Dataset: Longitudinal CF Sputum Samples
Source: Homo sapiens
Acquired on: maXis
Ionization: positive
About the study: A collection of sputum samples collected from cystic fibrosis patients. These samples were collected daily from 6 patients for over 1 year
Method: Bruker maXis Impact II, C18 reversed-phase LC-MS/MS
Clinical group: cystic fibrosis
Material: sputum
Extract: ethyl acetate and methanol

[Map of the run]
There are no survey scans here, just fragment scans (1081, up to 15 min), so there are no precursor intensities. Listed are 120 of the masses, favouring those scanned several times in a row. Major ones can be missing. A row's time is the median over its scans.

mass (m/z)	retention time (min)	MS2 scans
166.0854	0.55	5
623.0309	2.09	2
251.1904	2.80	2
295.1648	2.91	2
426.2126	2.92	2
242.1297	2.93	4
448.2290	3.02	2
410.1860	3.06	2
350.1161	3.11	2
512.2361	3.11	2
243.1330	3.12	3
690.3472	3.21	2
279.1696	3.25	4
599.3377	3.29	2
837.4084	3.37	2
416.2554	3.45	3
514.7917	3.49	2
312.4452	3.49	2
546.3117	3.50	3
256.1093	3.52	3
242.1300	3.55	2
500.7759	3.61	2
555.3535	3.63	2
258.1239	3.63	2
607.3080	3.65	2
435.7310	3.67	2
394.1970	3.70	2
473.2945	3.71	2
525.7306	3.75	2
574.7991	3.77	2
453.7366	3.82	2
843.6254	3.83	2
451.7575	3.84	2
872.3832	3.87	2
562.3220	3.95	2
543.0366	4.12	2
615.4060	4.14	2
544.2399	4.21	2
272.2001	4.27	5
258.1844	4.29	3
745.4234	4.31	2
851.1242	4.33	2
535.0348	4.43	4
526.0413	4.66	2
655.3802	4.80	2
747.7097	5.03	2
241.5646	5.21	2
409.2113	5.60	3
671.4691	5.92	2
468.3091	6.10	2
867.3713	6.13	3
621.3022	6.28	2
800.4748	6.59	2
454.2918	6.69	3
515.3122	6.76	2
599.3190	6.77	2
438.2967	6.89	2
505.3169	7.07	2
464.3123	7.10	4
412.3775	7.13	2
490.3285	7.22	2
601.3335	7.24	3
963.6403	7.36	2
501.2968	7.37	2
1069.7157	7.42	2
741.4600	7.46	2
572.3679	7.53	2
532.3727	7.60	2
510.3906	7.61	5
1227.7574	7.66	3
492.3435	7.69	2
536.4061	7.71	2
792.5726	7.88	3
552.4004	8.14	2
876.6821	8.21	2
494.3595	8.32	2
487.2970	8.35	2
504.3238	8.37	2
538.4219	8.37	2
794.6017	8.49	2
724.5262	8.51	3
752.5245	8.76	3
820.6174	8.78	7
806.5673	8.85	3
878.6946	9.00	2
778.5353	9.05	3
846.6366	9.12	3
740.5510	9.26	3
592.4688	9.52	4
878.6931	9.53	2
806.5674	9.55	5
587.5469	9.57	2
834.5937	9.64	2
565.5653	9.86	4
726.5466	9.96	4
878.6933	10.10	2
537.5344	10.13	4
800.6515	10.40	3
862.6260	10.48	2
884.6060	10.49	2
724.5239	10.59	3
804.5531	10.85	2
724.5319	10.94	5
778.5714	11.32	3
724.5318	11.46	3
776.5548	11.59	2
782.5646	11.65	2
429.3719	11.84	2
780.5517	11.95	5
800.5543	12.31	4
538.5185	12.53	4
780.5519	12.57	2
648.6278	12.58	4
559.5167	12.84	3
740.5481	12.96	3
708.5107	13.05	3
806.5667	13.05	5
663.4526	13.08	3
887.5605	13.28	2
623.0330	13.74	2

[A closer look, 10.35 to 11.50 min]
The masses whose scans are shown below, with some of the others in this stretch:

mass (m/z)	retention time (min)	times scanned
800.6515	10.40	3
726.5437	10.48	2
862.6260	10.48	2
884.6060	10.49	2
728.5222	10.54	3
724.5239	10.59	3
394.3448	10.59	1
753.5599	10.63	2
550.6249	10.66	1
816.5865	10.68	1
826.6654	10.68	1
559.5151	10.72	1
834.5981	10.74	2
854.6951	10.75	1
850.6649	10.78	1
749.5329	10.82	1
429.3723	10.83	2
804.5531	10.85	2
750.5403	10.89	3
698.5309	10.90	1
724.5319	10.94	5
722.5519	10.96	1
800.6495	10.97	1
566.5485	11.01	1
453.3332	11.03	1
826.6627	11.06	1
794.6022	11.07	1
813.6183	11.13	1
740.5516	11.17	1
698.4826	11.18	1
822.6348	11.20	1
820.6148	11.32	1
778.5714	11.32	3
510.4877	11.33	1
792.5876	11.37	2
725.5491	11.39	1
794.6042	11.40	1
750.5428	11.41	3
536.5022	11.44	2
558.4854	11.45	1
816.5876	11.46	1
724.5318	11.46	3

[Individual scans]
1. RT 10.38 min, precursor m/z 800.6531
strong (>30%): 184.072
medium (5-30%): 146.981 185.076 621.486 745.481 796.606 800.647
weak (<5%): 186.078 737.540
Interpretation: C46H91NO7P+; most likely C46H90NO7P as [M+H]+. No structure assigned.

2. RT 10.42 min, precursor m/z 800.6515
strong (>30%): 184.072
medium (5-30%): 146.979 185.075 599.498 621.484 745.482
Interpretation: C46H91NO7P+; most likely C46H90NO7P as [M+H]+. No structure assigned.

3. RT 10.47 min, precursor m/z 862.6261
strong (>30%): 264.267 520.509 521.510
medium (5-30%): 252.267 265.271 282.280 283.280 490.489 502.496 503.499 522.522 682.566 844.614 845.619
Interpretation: Losses from the precursor: H2O to 844.614. Ion formula C46H88NO13+; adduct and structure open. A better scan would help confirm this.

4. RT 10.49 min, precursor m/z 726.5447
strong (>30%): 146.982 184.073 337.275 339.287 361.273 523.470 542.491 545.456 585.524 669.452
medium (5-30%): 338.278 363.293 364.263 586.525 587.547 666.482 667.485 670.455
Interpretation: Losses from the precursor: C2H8NO4P to 585.524. Ion formula C41H77NO7P+; adduct and structure open. A better scan would help confirm this.

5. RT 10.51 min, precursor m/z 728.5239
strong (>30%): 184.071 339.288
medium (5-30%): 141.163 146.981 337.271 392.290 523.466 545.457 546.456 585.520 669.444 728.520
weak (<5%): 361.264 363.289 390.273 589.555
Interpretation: Fragment formulas: 339.288 C21H39O3+, 337.271 C21H37O3+. C40H75NO8P+; most likely C40H74NO8P as [M+H]+. No structure assigned. Class: Glycerophospholipids.

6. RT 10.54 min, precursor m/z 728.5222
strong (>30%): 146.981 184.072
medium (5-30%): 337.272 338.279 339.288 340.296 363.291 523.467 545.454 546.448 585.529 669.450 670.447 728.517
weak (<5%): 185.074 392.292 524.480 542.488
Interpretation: Assigned ions: 545.454 C35H61O4+, 523.467 C33H63O4+, 339.288 C21H39O3+, 337.272 C21H37O3+. C40H75NO8P+; most likely C40H74NO8P as [M+H]+. No structure assigned. Class: Glycerophospholipids.

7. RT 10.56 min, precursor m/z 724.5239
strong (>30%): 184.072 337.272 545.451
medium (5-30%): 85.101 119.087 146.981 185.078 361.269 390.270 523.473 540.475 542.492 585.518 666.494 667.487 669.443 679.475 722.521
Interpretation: Tentative composition C41H75NO7P+. A better scan would help confirm this.

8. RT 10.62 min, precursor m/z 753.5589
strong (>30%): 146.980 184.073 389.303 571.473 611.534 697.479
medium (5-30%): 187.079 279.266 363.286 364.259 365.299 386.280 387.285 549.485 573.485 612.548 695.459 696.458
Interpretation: Tentative composition C43H79NO7P+. The selected precursor is its M+1 isotope peak.

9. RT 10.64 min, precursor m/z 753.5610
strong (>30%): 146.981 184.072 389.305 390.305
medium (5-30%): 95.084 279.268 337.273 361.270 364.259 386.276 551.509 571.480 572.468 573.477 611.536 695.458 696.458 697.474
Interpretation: Tentative composition C43H79NO7P+.

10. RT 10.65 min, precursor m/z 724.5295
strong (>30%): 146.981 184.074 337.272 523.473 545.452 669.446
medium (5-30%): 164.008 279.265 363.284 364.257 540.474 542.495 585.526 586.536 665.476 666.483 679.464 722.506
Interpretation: Fragments: 545.452 C35H61O4+, 337.272 C21H37O3+. Tentative composition C41H75NO7P+.

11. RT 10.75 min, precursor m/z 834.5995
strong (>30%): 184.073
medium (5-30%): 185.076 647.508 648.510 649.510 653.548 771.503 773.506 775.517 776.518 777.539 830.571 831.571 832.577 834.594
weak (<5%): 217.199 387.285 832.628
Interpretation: Assigned product ions: 776.518 C44H75NO8P+, 653.548 C43H73O4+, 649.510 C36H74O7P+, 648.510 C39H71NO4P+. Likely the lipid PC 40:6 (C48H84NO8P, [M+H]+).

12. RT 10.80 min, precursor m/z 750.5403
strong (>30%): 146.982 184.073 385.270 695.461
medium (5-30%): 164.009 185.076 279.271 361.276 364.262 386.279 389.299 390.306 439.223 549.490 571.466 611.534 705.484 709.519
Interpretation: Fragments: 611.534 C41H71O3+, 386.279 C21H41NO3P+, 364.262 C25H34NO+, 164.009 C4H7NO4P+. Tentative composition C43H77NO7P+.

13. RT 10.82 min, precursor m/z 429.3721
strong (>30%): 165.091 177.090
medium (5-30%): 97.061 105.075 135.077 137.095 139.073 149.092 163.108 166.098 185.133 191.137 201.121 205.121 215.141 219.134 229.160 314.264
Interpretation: Assigned ions: 205.121 C13H17O2+, 177.090 C11H13O2+, 137.095 C9H13O+. Ion formula C29H49O2+; adduct and structure open.

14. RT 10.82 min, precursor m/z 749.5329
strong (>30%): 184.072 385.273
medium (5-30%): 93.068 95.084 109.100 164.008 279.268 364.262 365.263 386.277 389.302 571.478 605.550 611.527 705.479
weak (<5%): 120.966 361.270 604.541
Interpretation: By mass alone: 109.100 C8H13+, 95.084 C7H11+. Formula: undetermined. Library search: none.

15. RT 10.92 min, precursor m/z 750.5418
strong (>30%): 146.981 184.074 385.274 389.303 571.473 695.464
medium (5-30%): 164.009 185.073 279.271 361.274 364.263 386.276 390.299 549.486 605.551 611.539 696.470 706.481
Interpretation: Fragment formulas: 549.486 C35H65O4+, 390.299 C24H40NO3+, 389.303 C25H41O3+, 364.263 C25H34NO+, 164.009 C4H7NO4P+. Tentative composition C43H77NO7P+. Class: Glycerophospholipids.

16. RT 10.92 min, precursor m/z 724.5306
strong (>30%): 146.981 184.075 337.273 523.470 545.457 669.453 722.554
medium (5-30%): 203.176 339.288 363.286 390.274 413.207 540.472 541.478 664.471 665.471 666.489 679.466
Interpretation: Formula: undetermined. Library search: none.

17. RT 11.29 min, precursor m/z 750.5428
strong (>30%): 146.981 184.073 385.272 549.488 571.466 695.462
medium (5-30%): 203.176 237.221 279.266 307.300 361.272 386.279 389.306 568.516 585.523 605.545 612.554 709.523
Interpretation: Fragment formulas: 605.545 C39H73O4+, 571.466 C37H63O4+, 386.279 C21H41NO3P+, 385.272 C25H37O3+, 361.272 C23H37O3+, 279.266 C19H35O+. Tentative composition C43H77NO7P+.

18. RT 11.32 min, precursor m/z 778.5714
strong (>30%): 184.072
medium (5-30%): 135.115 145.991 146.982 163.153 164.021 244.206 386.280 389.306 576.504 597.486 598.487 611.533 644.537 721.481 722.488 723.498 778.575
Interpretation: Fragments: 644.537 C44H70NO2+, 597.486 C39H65O4+, 386.280 C21H41NO3P+. Tentative composition C45H81NO7P+.

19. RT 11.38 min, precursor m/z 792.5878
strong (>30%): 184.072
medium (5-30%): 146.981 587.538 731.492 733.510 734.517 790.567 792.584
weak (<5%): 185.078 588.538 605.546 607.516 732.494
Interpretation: Losses from the precursor: C3H9N to 733.510. Tentatively the lipid PC O-38:6 (C46H82NO7P, [M+H]+). A better scan would help confirm this.

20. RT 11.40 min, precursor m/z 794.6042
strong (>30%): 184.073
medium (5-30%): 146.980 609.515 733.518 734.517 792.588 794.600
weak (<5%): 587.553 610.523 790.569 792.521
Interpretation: Tentatively the lipid PC O-38:5 (C46H84NO7P, [M+H]+). A better scan would help confirm this.

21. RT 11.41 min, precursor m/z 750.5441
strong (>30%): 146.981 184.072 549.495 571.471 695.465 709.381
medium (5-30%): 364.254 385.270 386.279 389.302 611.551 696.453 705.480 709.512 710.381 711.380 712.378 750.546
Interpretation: Tentative composition C43H77NO7P+. A better scan would help confirm this.

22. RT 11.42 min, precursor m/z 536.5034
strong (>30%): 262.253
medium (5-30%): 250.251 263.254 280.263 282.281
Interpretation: Ion formula C34H66NO3+; adduct and structure open. A better scan would help confirm this.

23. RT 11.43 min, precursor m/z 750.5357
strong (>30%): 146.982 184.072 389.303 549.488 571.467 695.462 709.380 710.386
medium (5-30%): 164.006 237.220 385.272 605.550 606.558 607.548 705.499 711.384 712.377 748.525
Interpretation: Tentative composition C41H78NNaO7P+. This ion alone may not settle the call.

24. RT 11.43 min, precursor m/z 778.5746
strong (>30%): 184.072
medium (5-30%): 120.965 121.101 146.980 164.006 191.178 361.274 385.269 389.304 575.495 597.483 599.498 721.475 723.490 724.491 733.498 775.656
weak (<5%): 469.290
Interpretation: Assigned ions: 599.498 C39H67O4+, 385.269 C18H42O6P+, 191.178 C14H23+, 121.101 C9H13+. Tentative composition C45H81NO7P+.

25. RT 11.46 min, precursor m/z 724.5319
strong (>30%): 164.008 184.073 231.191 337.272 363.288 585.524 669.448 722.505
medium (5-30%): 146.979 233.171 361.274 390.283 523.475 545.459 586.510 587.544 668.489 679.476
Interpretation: Formula: undetermined. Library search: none.

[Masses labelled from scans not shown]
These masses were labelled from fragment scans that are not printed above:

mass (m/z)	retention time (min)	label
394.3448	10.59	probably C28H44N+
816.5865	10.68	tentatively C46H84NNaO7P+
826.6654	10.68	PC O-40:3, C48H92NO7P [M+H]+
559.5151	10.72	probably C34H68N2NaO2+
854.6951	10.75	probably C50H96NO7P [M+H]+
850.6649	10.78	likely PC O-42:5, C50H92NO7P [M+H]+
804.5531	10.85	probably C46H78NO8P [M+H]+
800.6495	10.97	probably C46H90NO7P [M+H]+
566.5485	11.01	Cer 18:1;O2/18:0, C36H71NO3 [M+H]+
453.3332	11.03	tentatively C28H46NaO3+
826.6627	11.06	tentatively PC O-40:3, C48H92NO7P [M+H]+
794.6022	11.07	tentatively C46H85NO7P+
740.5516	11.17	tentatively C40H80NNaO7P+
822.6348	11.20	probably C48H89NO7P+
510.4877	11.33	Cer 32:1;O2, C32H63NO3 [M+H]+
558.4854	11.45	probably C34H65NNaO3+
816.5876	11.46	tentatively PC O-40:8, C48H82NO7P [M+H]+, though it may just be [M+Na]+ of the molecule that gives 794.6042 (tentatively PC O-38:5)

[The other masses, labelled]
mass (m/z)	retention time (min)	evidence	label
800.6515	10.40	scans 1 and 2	probably C46H90NO7P [M+H]+
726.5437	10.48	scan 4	probably C41H77NO7P+
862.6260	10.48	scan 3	probably C46H88NO13+
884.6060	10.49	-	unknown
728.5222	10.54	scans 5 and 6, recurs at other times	probably C40H74NO8P [M+H]+ (perhaps background, or a peak's tail)
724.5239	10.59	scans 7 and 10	tentatively C41H75NO7P+
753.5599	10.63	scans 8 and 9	perhaps an isotope peak of C43H79NO7P+
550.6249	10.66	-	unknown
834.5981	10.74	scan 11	likely PC 40:6, C48H84NO8P [M+H]+
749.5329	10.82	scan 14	unknown
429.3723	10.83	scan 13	probably C29H49O2+
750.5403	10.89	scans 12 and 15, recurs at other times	tentatively C43H77NO7P+ (perhaps background, or a peak's tail)
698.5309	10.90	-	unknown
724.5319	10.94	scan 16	unknown
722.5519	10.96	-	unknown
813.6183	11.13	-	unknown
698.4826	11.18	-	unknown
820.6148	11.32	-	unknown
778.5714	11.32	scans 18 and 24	tentatively C45H81NO7P+
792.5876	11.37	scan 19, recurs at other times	tentatively PC O-38:6, C46H82NO7P [M+H]+ (perhaps background, or a peak's tail)
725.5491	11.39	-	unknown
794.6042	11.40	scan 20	tentatively PC O-38:5, C46H84NO7P [M+H]+
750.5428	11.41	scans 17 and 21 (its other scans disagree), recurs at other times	tentatively C43H77NO7P+ (perhaps background, or a peak's tail)
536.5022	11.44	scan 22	probably C34H66NO3+
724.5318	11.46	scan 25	unknown